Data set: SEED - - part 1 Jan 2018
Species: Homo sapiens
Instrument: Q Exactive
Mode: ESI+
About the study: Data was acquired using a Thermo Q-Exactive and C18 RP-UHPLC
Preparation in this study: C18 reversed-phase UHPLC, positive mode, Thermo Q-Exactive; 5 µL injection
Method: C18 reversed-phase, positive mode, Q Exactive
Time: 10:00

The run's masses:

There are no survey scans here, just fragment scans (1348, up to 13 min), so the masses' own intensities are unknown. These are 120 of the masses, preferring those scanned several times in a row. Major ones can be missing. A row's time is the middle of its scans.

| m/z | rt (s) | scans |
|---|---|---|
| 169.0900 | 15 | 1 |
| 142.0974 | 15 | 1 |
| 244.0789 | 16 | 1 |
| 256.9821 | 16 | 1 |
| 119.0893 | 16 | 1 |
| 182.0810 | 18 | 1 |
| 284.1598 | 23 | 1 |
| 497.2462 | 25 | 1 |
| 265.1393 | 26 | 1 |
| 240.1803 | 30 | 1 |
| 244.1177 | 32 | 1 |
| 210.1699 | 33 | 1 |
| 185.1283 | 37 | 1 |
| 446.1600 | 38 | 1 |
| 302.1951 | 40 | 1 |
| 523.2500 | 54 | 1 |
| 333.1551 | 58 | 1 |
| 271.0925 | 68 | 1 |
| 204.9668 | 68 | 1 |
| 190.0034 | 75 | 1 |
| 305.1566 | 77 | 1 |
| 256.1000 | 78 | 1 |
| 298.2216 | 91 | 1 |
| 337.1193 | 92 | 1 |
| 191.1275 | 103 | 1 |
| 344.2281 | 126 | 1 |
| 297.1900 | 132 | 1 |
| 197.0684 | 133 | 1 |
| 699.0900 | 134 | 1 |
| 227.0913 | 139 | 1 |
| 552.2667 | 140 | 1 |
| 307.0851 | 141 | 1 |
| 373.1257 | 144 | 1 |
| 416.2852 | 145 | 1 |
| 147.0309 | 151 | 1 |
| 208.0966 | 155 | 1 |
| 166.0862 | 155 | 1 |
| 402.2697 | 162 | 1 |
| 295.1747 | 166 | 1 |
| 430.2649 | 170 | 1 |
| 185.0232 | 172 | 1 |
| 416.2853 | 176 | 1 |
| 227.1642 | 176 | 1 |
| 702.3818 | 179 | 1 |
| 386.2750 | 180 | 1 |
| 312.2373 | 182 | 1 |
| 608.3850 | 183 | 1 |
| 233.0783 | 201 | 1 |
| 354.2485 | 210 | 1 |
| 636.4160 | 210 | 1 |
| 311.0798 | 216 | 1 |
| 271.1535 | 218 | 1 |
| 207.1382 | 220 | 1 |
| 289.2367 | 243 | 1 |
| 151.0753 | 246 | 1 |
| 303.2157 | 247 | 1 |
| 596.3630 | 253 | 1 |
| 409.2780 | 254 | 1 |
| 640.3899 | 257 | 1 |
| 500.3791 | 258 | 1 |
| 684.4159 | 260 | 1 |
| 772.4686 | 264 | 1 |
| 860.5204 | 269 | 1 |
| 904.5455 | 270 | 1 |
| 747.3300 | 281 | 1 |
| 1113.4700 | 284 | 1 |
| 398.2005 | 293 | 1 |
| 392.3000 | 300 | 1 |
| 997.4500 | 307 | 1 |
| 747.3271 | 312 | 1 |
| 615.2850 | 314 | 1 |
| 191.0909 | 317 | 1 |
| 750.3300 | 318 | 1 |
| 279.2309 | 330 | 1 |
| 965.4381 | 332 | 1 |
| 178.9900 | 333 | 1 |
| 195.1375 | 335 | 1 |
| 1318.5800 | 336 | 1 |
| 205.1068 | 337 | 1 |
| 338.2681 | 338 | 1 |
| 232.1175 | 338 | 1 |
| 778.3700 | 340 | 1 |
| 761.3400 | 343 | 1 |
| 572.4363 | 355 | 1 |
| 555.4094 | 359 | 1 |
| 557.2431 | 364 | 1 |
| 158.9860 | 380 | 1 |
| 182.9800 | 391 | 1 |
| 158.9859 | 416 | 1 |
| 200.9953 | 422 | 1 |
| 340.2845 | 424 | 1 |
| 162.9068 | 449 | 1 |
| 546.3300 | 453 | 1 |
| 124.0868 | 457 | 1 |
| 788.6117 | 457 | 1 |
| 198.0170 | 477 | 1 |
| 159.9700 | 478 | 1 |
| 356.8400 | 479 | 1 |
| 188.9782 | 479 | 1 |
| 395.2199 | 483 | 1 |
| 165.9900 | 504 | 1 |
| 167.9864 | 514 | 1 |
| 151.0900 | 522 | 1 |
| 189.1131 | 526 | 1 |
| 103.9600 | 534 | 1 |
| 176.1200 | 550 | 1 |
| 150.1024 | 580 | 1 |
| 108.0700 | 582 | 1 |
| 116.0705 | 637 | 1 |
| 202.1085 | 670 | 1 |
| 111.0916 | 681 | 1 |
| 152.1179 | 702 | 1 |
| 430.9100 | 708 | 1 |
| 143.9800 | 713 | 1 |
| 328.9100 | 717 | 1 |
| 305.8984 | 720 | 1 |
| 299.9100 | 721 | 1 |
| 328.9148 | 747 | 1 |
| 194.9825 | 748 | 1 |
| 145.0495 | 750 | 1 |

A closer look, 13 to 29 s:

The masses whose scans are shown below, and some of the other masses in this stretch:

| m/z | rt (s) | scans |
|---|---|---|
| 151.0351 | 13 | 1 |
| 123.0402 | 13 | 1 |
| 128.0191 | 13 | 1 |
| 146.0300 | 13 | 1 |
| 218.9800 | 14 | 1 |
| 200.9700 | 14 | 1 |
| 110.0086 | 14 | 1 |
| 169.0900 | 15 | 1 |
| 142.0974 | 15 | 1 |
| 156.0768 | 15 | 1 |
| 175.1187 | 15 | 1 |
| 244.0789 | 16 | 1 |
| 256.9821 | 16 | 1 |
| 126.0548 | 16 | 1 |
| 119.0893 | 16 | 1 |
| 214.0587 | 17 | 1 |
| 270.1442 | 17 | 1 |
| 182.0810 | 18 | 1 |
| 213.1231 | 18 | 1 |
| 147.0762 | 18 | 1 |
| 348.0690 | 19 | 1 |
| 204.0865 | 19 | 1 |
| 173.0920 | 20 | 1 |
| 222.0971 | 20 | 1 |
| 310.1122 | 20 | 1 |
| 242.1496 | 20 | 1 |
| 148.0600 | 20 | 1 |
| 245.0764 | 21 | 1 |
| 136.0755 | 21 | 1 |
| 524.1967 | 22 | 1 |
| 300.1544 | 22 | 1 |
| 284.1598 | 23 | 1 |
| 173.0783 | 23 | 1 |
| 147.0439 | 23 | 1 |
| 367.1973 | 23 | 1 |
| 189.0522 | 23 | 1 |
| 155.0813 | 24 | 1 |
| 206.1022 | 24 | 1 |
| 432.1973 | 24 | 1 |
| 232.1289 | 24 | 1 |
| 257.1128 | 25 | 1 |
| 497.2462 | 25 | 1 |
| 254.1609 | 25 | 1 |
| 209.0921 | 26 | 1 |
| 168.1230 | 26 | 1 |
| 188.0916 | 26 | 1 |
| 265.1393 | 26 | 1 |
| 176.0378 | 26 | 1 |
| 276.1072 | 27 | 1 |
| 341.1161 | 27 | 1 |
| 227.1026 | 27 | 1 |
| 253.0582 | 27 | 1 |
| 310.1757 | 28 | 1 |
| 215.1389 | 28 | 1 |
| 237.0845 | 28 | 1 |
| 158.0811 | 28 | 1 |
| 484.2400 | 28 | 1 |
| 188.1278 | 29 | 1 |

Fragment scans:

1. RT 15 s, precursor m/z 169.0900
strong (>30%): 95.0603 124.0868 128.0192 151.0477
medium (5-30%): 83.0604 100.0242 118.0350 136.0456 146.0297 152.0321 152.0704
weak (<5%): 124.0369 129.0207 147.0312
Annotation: Unknown.

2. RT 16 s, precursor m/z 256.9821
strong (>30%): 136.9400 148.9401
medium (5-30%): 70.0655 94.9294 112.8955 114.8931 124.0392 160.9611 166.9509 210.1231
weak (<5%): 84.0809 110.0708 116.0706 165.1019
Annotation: Mass differences fit C6H10O5 to 94.9294.

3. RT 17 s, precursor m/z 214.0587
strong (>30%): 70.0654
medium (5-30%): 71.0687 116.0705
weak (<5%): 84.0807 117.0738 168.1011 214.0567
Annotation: Ion formula probably C6H13KN3O3+. Confidence 0.54. Likely class: Carboxylic acids and derivatives.
Candidates for C6H13N3O3 [M+K]+, with the chance of each: Citrulline, NC(=O)NCCCC(N)C(=O)O, p=37% | something else, p=63%
Assigned peaks: 70.0654 C4H8N+ loss of C2H5KN2O3 | 116.0705 C5H10NO2+ loss of CH3KN2O | 214.0567 C6H13KN3O3+ (precursor)

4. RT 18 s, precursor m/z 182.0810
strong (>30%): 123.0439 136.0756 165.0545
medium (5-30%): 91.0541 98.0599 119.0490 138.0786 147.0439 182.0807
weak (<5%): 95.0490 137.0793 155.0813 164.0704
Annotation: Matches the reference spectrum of Tyrosine. Formula C9H11NO3, ion [M+H]+, structure NC(Cc1ccc(O)cc1)C(=O)O. (Organic acids and derivatives / Carboxylic acids and derivatives).
Assigned peaks: 91.0541 C7H7+ loss of C2H5NO3 | 95.0490 C6H7O+ loss of C3H5NO2 | 119.0490 C8H7O+ loss of CH5NO2 | 123.0439 C7H7O2+ loss of C2H5NO | 136.0756 C8H10NO+ loss of CH2O2 | 147.0439 C9H7O2+ loss of H2O + NH3 | 165.0545 C9H9O3+ loss of NH3 | 182.0807 C9H12NO3+ (precursor)

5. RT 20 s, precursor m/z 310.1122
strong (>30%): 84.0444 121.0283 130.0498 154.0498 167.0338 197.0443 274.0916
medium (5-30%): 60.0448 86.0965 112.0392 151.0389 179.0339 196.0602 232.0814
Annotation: Tentatively N-acetylneuraminate, CC(=O)NC1C(O)CC(O)(C(=O)O)OC1C(O)C(O)CO (C11H19NO9, [M+H]+). Confidence 0.60. Likely class: Organooxygen compounds.
Candidates for C11H19NO9 [M+H]+, with the chance of each: N-acetylneuraminate, CC(=O)NC1C(O)CC(O)(C(=O)O)OC1C(O)C(O)CO, p=60% | Aceneuramic acid, CC(=O)NC(C(O)CC(=O)C(=O)O)C(O)C(O)C(O)CO, p=8% | CC(=O)NC(C(O)C(O)CO)C1OC(O)(C(=O)O)CC1O, p=4% | CC(=O)NC1C(O)CC2(OC1C(O)C(O)CO)OC2(O)O, p=3% | something else, p=25%
Assigned peaks: 60.0448 C2H6NO+ | 84.0444 C4H6NO+ | 86.0965 C5H12N+ | 112.0392 C5H6NO2+ loss of C6H14O7 | 121.0283 C7H5O2+ | 130.0498 C5H8NO3+ loss of C6H12O6 | 151.0389 C8H7O3+ | 154.0498 C7H8NO3+ | 167.0338 C8H7O4+ | 179.0339 C9H7O4+ | 196.0602 C9H10NO4+ | 197.0443 C9H9O5+ | 232.0814 C9H14NO6+ loss of C2H6O3 | 274.0916 C11H16NO7+ loss of 2 H2O

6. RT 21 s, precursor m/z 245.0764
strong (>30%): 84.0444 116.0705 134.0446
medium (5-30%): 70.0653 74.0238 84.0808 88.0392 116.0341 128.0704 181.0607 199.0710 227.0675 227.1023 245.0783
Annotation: [M+H]+ of C9H12N2O6; a weak lead is PyroGlu-Asp, O=C(O)CC(NC(=O)C1CCC(=O)N1)C(=O)O or something close to it. Confidence 0.64.
Assigned peaks: 70.0653 C4H8N+ loss of C5H5NO6 | 74.0238 C2H4NO2+ loss of C7H9NO4 | 84.0444 C4H6NO+ loss of C5H7NO5 | 84.0808 C5H10N+ loss of C4H3NO6 | 88.0392 C3H6NO2+ loss of C6H7NO4 | 116.0341 C4H6NO3+ loss of C5H7NO3 | 116.0705 C5H10NO2+ loss of C4H3NO4 | 128.0704 C6H10NO2+ loss of C3H3NO4 | 134.0446 C4H8NO4+ loss of C5H5NO2 | 181.0607 C8H9N2O3+ loss of CH2O2 + H2O | 199.0710 C8H11N2O4+ loss of CH2O2 | 245.0783 C9H13N2O6+ (precursor)

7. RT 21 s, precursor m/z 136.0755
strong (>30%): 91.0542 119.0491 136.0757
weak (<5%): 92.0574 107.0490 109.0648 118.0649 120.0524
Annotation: Composition C8H10NO+; not identified further. May be an in-source fragment. Confidence 1.00.
Assigned peaks: 91.0542 C7H7+ loss of CH3NO | 118.0649 C8H8N+ loss of H2O | 119.0491 C8H7O+ loss of NH3 | 136.0757 C8H10NO+ (precursor)

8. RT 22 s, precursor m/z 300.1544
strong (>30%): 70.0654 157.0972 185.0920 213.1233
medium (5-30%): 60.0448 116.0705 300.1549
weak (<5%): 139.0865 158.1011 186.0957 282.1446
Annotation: [M+H]+ of C13H21N3O5; probably Ser-Pro-Pro, NC(CO)C(=O)N1CCCC1C(=O)N1CCCC1C(=O)O or a near isomer. Confidence 0.77. Likely class: Polypeptides.
Assigned peaks: 60.0448 C2H6NO+ | 70.0654 C4H8N+ | 116.0705 C5H10NO2+ loss of C8H12N2O3 | 157.0972 C7H13N2O2+ loss of C6H9NO3 | 185.0920 C8H13N2O3+ loss of C5H9NO2 | 213.1233 C10H17N2O3+ loss of C3H5NO2 | 300.1549 C13H22N3O5+ (precursor)

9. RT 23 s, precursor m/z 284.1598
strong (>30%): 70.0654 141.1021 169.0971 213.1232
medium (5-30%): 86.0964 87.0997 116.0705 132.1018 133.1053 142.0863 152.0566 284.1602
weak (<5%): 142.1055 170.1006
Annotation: [M+H]+ of C13H21N3O4; probably Ala-Pro-Pro, CC(N)C(=O)N1CCCC1C(=O)N1CCCC1C(=O)O or a near isomer. Confidence 0.77.
Assigned peaks: 70.0654 C4H8N+ | 86.0964 C5H12N+ loss of C8H10N2O4 | 116.0705 C5H10NO2+ loss of C8H12N2O2 | 132.1018 C6H14NO2+ loss of C7H8N2O2 | 141.1021 C7H13N2O+ loss of C6H9NO3 | 142.0863 C7H12NO2+ loss of C6H10N2O2 | 169.0971 C8H13N2O2+ loss of C5H9NO2 | 213.1232 C10H17N2O3+ loss of C3H5NO | 284.1602 C13H22N3O4+ (precursor)

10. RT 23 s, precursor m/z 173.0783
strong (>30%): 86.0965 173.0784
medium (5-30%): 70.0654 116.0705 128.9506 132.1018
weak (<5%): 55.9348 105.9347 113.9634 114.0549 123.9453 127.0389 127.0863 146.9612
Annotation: Reads as inorganic or metal-containing ion. A better scan would help confirm this. Confidence 0.78.

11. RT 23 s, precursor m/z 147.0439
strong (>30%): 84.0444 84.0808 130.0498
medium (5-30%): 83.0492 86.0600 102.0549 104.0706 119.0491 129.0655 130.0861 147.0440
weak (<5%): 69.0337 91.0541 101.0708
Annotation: Mass differences fit CO to 119.0491. Fragments with one fitting formula: 86.0600 C4H8NO+, 84.0808 C5H10N+, 84.0444 C4H6NO+, 83.0492 C5H7O+. Often a marker: 84.0808 (lysine or pipecolate immonium), 84.0444 (glutamate or glutamine fragment); isomers are possible.

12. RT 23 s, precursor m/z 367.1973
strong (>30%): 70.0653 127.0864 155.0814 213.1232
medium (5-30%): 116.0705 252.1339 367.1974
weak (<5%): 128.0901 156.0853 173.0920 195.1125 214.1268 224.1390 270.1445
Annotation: [M+H]+ of C17H26N4O5; a weak lead is NCC(=O)N1CCCC1C(=O)N1CCCC1C(=O)N1CCCC1C(=O)O or something close to it. Confidence 0.65. Likely class: Polypeptides.
Assigned peaks: 70.0653 C4H8N+ | 116.0705 C5H10NO2+ | 127.0864 C6H11N2O+ | 155.0814 C7H11N2O2+ | 213.1232 C10H17N2O3+ loss of C7H10N2O2 | 252.1339 C12H18N3O3+ loss of C5H9NO2 | 270.1445 C12H20N3O4+ loss of C5H7NO | 367.1974 C17H27N4O5+ (precursor)

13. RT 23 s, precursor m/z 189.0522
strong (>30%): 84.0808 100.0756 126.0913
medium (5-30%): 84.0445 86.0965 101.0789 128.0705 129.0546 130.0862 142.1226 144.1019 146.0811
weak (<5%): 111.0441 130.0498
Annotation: Fragments with one fitting formula: 100.0756 C5H10NO+, 84.0808 C5H10N+, 84.0445 C4H6NO+. Often a marker: 84.0808 (lysine or pipecolate immonium); isomers are possible.

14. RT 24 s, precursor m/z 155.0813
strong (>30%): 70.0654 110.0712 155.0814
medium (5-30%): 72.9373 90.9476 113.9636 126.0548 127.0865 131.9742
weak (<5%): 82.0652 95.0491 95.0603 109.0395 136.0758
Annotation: [M+H]+ of C7H10N2O2; a weak lead is Cyclo-prolylglycine, O=C1NCC(=O)N2CCCC12 or something close to it. Confidence 0.64. Likely class: Carboxylic acids and derivatives.
Assigned peaks: 70.0654 C4H8N+ loss of C3H3NO2 | 82.0652 C5H8N+ loss of C2H3NO2 | 126.0548 C6H8NO2+ loss of CH3N | 127.0865 C6H11N2O+ loss of CO | 155.0814 C7H11N2O2+ (precursor)

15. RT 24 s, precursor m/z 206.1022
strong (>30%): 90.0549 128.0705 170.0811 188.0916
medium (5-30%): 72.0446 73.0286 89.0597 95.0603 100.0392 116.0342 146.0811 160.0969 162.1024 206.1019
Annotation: Ion C8H16NO5+, likely [M+H]+ of C8H15NO5; structure open. Confidence 0.98. Likely class: Carboxylic acids and derivatives.
Candidates for C8H15NO5 [M+H]+, with the chance of each: 3-[(2,3-dihydroxy-3-methylbutanoyl)amino]propanoic acid, CC(C)(O)C(O)C(=O)NCCC(=O)O, p=12% | 3-[(2,4-dihydroxy-3-methylbutanoyl)amino]propanoic acid, CC(CO)C(O)C(=O)NCCC(=O)O, p=5% | something else, p=83%
Assigned peaks: 72.0446 C3H6NO+ loss of C5H10O4 | 73.0286 C3H5O2+ loss of C5H11NO3 | 89.0597 C4H9O2+ loss of C4H7NO3 | 90.0549 C3H8NO2+ loss of C5H8O3 | 100.0392 C4H6NO2+ loss of C4H10O3 | 116.0342 C4H6NO3+ loss of C4H10O2 | 128.0705 C6H10NO2+ loss of C2H6O3 | 146.0811 C6H12NO3+ loss of C2H4O2 | 160.0969 C7H14NO3+ loss of CH2O2 | 170.0811 C8H12NO3+ loss of 2 H2O | 188.0916 C8H14NO4+ loss of H2O | 206.1019 C8H16NO5+ (precursor)

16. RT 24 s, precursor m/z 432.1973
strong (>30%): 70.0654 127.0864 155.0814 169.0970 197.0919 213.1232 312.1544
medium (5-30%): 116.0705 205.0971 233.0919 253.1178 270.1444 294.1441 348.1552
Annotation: Ion formula probably C18H30N3O9+. Confidence 0.59.
Assigned peaks: 70.0654 C4H8N+ | 116.0705 C5H10NO2+ | 127.0864 C6H11N2O+ | 155.0814 C7H11N2O2+ | 169.0970 C8H13N2O2+ | 197.0919 C9H13N2O3+ | 205.0971 C11H13N2O2+ | 213.1232 C10H17N2O3+ | 233.0919 C12H13N2O3+ | 253.1178 C12H17N2O4+ loss of C6H13NO5 | 270.1444 C12H20N3O4+ loss of C6H10O5 | 294.1441 C14H20N3O4+ loss of C4H10O5 | 312.1544 C14H22N3O5+ loss of C4H8O4 | 348.1552 C17H22N3O5+

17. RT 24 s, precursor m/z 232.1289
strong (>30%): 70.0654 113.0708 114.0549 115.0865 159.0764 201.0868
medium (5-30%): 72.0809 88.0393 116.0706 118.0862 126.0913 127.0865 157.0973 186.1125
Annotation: Ion C9H18N3O4+, likely [M+H]+ of C9H17N3O4; structure open. Confidence 0.86. Likely class: Carboxylic acids and derivatives.
Candidates for C9H17N3O4 [M+H]+, with the chance of each: CNC(=O)NCCCC(NC(C)=O)C(=O)O (in silico), p=13% | 5-(carbamoylamino)-2-(propanoylamino)pentanoic acid, CCC(=O)NC(CCCNC(N)=O)C(=O)O (in silico), p=9% | something else, p=78%
Assigned peaks: 70.0654 C4H8N+ loss of C5H10N2O4 | 72.0809 C4H10N+ loss of C5H8N2O4 | 88.0393 C3H6NO2+ loss of C6H12N2O2 | 113.0708 C5H9N2O+ loss of C4H9NO3 | 114.0549 C5H8NO2+ loss of C4H10N2O2 | 115.0865 C5H11N2O+ loss of C4H7NO3 | 116.0706 C5H10NO2+ loss of C4H8N2O2 | 118.0862 C5H12NO2+ loss of C4H6N2O2 | 126.0913 C7H12NO+ loss of C2H6N2O3 | 127.0865 C6H11N2O+ loss of C3H7NO3 | 157.0973 C7H13N2O2+ loss of C2H5NO2 | 159.0764 C6H11N2O3+ loss of C3H7NO | 201.0868 C8H13N2O4+ loss of CH5N

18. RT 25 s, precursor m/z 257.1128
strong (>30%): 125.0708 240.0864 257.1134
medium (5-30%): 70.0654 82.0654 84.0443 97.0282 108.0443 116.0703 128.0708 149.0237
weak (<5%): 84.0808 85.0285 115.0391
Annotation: Tentatively 1-(beta-Ribofuranosyl)-1,4-dihydronicotinamide, NC(=O)C1=CN(C2OC(CO)C(O)C2O)C=CC1 (C11H16N2O5, [M+H]+). Confidence 0.53.
Candidates for C11H16N2O5 [M+H]+, with the chance of each: 1-(beta-Ribofuranosyl)-1,4-dihydronicotinamide, NC(=O)C1=CN(C2OC(CO)C(O)C2O)C=CC1, p=53% | NC(=O)C1=CN(C2(O)COC(CO)C2O)C=CC1, p=3% | something else, p=44%
Assigned peaks: 70.0654 C4H8N+ loss of C7H9NO5 | 82.0654 C5H8N+ loss of C6H9NO5 | 84.0443 C4H6NO+ loss of C7H11NO4 | 84.0808 C5H10N+ loss of C6H7NO5 | 85.0285 C4H5O2+ loss of C7H12N2O3 | 97.0282 C5H5O2+ loss of C6H12N2O3 | 108.0443 C6H6NO+ loss of C5H11NO4 | 115.0391 C5H7O3+ loss of C6H10N2O2 | 116.0703 C5H10NO2+ loss of C6H7NO3 | 125.0708 C6H9N2O+ loss of C5H8O4 | 128.0708 C6H10NO2+ loss of C5H7NO3 | 149.0237 C8H5O3+ | 240.0864 C11H14NO5+ loss of NH3 | 257.1134 C11H17N2O5+ (precursor)

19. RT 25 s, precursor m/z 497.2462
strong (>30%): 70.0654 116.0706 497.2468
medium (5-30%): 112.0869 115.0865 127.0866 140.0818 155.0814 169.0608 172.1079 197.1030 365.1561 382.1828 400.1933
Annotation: Fragments with one fitting formula: 172.1079 C7H14N3O2+, 169.0608 C7H9N2O3+, 155.0814 C7H11N2O2+, 140.0818 C6H10N3O+, 127.0866 C6H11N2O+, 116.0706 C5H10NO2+, 115.0865 C5H11N2O+, 112.0869 C5H10N3+, 70.0654 C4H8N+. Often a marker: 70.0654 (proline immonium); isomers are possible. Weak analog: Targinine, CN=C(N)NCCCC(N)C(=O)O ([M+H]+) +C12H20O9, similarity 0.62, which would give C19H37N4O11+.

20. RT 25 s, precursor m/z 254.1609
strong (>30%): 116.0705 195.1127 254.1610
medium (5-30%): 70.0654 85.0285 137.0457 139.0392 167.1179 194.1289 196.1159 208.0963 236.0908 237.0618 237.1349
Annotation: Composition C11H20N5O2+; not identified further. Confidence 1.00. Likely class: Carboxylic acids and derivatives.
Assigned peaks: 70.0654 C4H8N+ loss of C7H12N4O2 | 85.0285 C4H5O2+ loss of C7H15N5 | 116.0705 C5H10NO2+ loss of C6H10N4 | 137.0457 C5H5N4O+ loss of C6H15NO | 167.1179 C9H15N2O+ loss of C2H5N3O | 194.1289 C10H16N3O+ loss of CH4N2O | 195.1127 C10H15N2O2+ loss of CH5N3 | 237.1349 C11H17N4O2+ loss of NH3 | 254.1610 C11H20N5O2+ (precursor)

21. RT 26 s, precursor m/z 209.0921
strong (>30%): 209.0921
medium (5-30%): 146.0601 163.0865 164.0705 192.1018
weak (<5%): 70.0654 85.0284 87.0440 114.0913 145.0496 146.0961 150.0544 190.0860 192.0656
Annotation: Ion C10H13N2O3+, likely [M+H]+ of C10H12N2O3; structure open. Confidence 0.84.
Assigned peaks: 70.0654 C4H8N+ loss of C6H5NO3 | 85.0284 C4H5O2+ loss of C6H8N2O | 87.0440 C4H7O2+ loss of C6H6N2O | 146.0601 C9H8NO+ loss of CH5NO2 | 150.0544 C8H8NO2+ loss of C2H5NO | 163.0865 C9H11N2O+ loss of CH2O2 | 164.0705 C9H10NO2+ loss of CH3NO | 192.0656 C10H10NO3+ loss of NH3 | 209.0921 C10H13N2O3+ (precursor)

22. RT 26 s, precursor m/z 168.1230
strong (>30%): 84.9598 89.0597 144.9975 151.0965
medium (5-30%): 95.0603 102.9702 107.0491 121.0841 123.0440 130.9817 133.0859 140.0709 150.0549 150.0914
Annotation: Tentatively Triethylene glycol, OCCOCCOCCO (C6H14O4, [M+NH4]+).

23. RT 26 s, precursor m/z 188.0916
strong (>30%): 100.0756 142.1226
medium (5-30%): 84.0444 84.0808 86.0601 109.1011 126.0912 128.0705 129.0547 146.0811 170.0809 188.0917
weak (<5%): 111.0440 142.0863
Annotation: Elutes with scan 15, and together they fit one molecule, C8H15NO5, as [M+H]+ there and [M+H-H2O]+ here. The ion is then C8H14NO4+.
Assigned peaks: 84.0444 C4H6NO+ loss of C4H8O3 | 84.0808 C5H10N+ loss of C3H4O4 | 86.0601 C4H8NO+ loss of C4H6O3 | 100.0756 C5H10NO+ loss of C3H4O3 | 111.0440 C6H7O2+ loss of C2H7NO2 | 126.0912 C7H12NO+ loss of CH2O3 | 128.0705 C6H10NO2+ loss of C2H4O2 | 129.0547 C6H9O3+ loss of C2H5NO | 146.0811 C6H12NO3+ loss of C2H2O | 170.0809 C8H12NO3+ loss of H2O | 188.0917 C8H14NO4+ (precursor)

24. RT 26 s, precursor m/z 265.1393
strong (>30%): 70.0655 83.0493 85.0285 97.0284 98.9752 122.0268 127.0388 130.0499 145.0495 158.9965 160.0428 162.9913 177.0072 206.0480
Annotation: [M+NH4]+ of C10H17NO6; a weak lead is Linamarin, CC(C)(C#N)OC1OC(CO)C(O)C(O)C1O or something close to it.

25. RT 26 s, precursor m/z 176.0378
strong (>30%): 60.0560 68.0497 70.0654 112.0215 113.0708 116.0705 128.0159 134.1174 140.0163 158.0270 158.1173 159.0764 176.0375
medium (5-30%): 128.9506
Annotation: Ion formula probably C6H10NO3S+. Confidence 0.61.
Assigned peaks: 68.0497 C4H6N+ loss of C2H4O3S | 70.0654 C4H8N+ loss of C2H2O3S | 112.0215 C5H6NS+ loss of CH2O2 + H2O | 116.0705 C5H10NO2+ loss of COS | 128.0159 C5H6NOS+ loss of CH4O2 | 140.0163 C6H6NOS+ loss of 2 H2O | 158.0270 C6H8NO2S+ loss of H2O | 176.0375 C6H10NO3S+ (precursor)

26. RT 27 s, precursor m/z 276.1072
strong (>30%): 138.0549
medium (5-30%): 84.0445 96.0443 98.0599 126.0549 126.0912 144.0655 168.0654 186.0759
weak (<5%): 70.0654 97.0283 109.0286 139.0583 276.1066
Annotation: Composition C11H18NO7+; not identified further. Confidence 1.00. Likely class: Organooxygen compounds.
Assigned peaks: 70.0654 C4H8N+ | 84.0445 C4H6NO+ loss of C7H12O6 | 96.0443 C5H6NO+ loss of C6H12O6 | 98.0599 C5H8NO+ loss of C6H10O6 | 126.0549 C6H8NO2+ loss of C5H10O5 | 126.0912 C7H12NO+ loss of C4H6O6 | 138.0549 C7H8NO2+ loss of C4H10O5 | 144.0655 C6H10NO3+ loss of C5H8O4 | 168.0654 C8H10NO3+ loss of C3H8O4 | 186.0759 C8H12NO4+ loss of C3H6O3 | 276.1066 C11H18NO7+ (precursor)

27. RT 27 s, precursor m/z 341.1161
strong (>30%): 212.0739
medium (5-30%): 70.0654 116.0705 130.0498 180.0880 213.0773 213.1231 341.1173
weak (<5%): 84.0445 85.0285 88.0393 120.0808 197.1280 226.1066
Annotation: Ion formula probably C15H21N2O5S+. Confidence 0.60.
Candidates for C15H20N2O5S [M+H]+, with the chance of each: NC(CCC(=O)NC(CSCc1ccccc1)C(=O)O)C(=O)O, p=34% | something else, p=66%
Assigned peaks: 70.0654 C4H8N+ | 88.0393 C3H6NO2+ | 116.0705 C5H10NO2+ | 120.0808 C8H10N+ | 130.0498 C5H8NO3+ | 212.0739 C10H14NO2S+ loss of C5H7NO3 | 213.1231 C10H17N2O3+ loss of C5H4O2S | 341.1173 C15H21N2O5S+ (precursor)

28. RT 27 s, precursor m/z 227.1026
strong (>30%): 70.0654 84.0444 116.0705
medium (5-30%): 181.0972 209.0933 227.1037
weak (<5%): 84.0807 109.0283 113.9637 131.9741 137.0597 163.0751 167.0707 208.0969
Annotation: Neutral formula C10H14N2O4 ([M+H]+); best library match PyroGlu-Pro, SMILES O=C1CCC(C(=O)N2CCCC2C(=O)O)N1. Compound class: Carboxylic acids and derivatives.
Assigned peaks: 70.0654 C4H8N+ pyrrolinium (proline/pyrrolidine immonium) | 84.0444 C4H6NO+ loss of C6H9NO3 | 84.0807 C5H10N+ loss of C5H5NO4 | 116.0705 C5H10NO2+ loss of C5H5NO2 | 167.0707 C9H11O3+ loss of CH4N2O | 181.0972 C9H13N2O2+ loss of CH2O2 | 227.1037 C10H15N2O4+ (precursor)

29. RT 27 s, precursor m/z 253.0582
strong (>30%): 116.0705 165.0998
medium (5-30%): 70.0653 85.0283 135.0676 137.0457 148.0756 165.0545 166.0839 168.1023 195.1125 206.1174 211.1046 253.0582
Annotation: Ion formula probably C9H14KN2O4+. This ion alone may not settle the call.

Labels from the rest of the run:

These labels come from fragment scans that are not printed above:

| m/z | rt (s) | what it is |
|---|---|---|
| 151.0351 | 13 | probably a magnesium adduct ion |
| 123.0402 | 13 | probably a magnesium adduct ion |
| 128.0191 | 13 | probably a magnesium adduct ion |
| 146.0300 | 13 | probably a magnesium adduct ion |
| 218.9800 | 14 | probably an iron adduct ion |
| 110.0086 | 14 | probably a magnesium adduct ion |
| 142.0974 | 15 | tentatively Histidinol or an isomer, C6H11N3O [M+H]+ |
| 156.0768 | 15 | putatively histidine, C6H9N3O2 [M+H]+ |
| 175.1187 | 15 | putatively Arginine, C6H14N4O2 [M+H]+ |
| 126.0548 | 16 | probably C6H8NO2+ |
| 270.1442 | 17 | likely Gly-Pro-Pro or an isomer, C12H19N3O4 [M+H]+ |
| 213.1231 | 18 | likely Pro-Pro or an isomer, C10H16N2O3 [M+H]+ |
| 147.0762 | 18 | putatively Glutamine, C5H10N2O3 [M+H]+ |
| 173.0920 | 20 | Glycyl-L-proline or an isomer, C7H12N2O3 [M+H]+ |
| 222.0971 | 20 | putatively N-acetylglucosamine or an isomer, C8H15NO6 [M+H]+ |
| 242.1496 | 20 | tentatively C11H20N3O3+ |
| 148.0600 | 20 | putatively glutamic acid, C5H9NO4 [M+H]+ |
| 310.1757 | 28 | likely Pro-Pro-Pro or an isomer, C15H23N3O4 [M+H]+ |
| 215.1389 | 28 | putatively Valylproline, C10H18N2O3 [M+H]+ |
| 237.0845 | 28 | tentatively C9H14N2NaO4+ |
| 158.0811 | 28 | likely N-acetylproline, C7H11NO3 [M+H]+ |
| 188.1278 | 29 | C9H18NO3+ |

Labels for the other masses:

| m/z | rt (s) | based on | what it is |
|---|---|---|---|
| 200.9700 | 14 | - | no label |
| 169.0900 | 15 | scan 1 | no label |
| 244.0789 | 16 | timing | probably [M+Na]+ of the molecule that gives 222.0971 (putatively N-acetylglucosamine or an isomer) |
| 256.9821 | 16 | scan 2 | no label |
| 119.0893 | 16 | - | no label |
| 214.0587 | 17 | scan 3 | tentatively C6H13KN3O3+ |
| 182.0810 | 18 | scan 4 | putatively Tyrosine, C9H11NO3 [M+H]+ |
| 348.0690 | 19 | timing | probably [M+K]+ of the molecule that gives 310.1122 (tentatively N-acetylneuraminate) |
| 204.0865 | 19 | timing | probably [M+H-H2O]+ of the molecule that gives 222.0971 (putatively N-acetylglucosamine or an isomer) |
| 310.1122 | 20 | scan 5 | tentatively N-acetylneuraminate, C11H19NO9 [M+H]+ |
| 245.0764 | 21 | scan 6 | tentatively PyroGlu-Asp or an isomer, C9H12N2O6 [M+H]+ |
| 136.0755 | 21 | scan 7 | C8H10NO+ |
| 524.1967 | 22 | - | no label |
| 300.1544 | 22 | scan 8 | likely Ser-Pro-Pro or an isomer, C13H21N3O5 [M+H]+ |
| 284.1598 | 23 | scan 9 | likely Ala-Pro-Pro or an isomer, C13H21N3O4 [M+H]+ |
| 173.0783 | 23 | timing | probably [M+Na]+ of the molecule that gives 168.1230 (tentatively Triethylene glycol), usually a lab contaminant |
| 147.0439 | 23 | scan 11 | no label |
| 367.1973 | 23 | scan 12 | tentatively NCC(=O)N1CCCC1C(=O)N1CCCC1C(=O)N1CCCC1C(=O)O or an isomer, C17H26N4O5 [M+H]+ |
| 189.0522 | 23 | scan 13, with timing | probably [M+K]+ of the molecule that gives 168.1230 (tentatively Triethylene glycol), usually a lab contaminant |
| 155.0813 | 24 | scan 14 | tentatively Cyclo-prolylglycine or an isomer, C7H10N2O2 [M+H]+ |
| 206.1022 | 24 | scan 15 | probably C8H15NO5 [M+H]+ |
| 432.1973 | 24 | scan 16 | tentatively C18H30N3O9+ |
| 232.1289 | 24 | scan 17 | probably C9H17N3O4 [M+H]+ |
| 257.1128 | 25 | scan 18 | tentatively 1-(beta-Ribofuranosyl)-1,4-dihydronicotinamide, C11H16N2O5 [M+H]+ |
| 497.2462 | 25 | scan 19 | no label |
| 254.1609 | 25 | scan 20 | C11H20N5O2+ |
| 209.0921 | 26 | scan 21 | probably C10H12N2O3 [M+H]+ |
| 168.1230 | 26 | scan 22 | tentatively Triethylene glycol, C6H14O4 [M+NH4]+, usually a lab contaminant |
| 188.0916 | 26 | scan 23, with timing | probably [M+H-H2O]+ of the molecule that gives 206.1022 (C8H15NO5) |
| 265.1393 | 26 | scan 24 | tentatively Linamarin or an isomer, C10H17NO6 [M+NH4]+ |
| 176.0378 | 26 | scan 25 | tentatively C6H10NO3S+ |
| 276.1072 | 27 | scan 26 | C11H18NO7+ |
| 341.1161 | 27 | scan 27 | tentatively C15H21N2O5S+ |
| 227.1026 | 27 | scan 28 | putatively PyroGlu-Pro, C10H14N2O4 [M+H]+ |
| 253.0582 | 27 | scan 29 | tentatively C9H14KN2O4+ |
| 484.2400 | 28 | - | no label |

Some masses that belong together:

- At 20 s, 3 masses probably come from one molecule, putatively N-acetylglucosamine or an isomer (C8H15NO6): 222.0971 [M+H]+, 244.0789 [M+Na]+ and 204.0865 [M+H-H2O]+.
- At 20 s, 2 masses probably come from one molecule, tentatively N-acetylneuraminate (C11H19NO9): 310.1122 [M+H]+ and 348.0690 [M+K]+.
- At 24 s, 2 masses probably come from one molecule, C8H15NO5: 206.1022 [M+H]+ and 188.0916 [M+H-H2O]+.
- At 26 s, 3 masses probably come from one molecule, tentatively Triethylene glycol (C6H14O4), usually a lab contaminant: 168.1230 [M+NH4]+, 173.0783 [M+Na]+ and 189.0522 [M+K]+.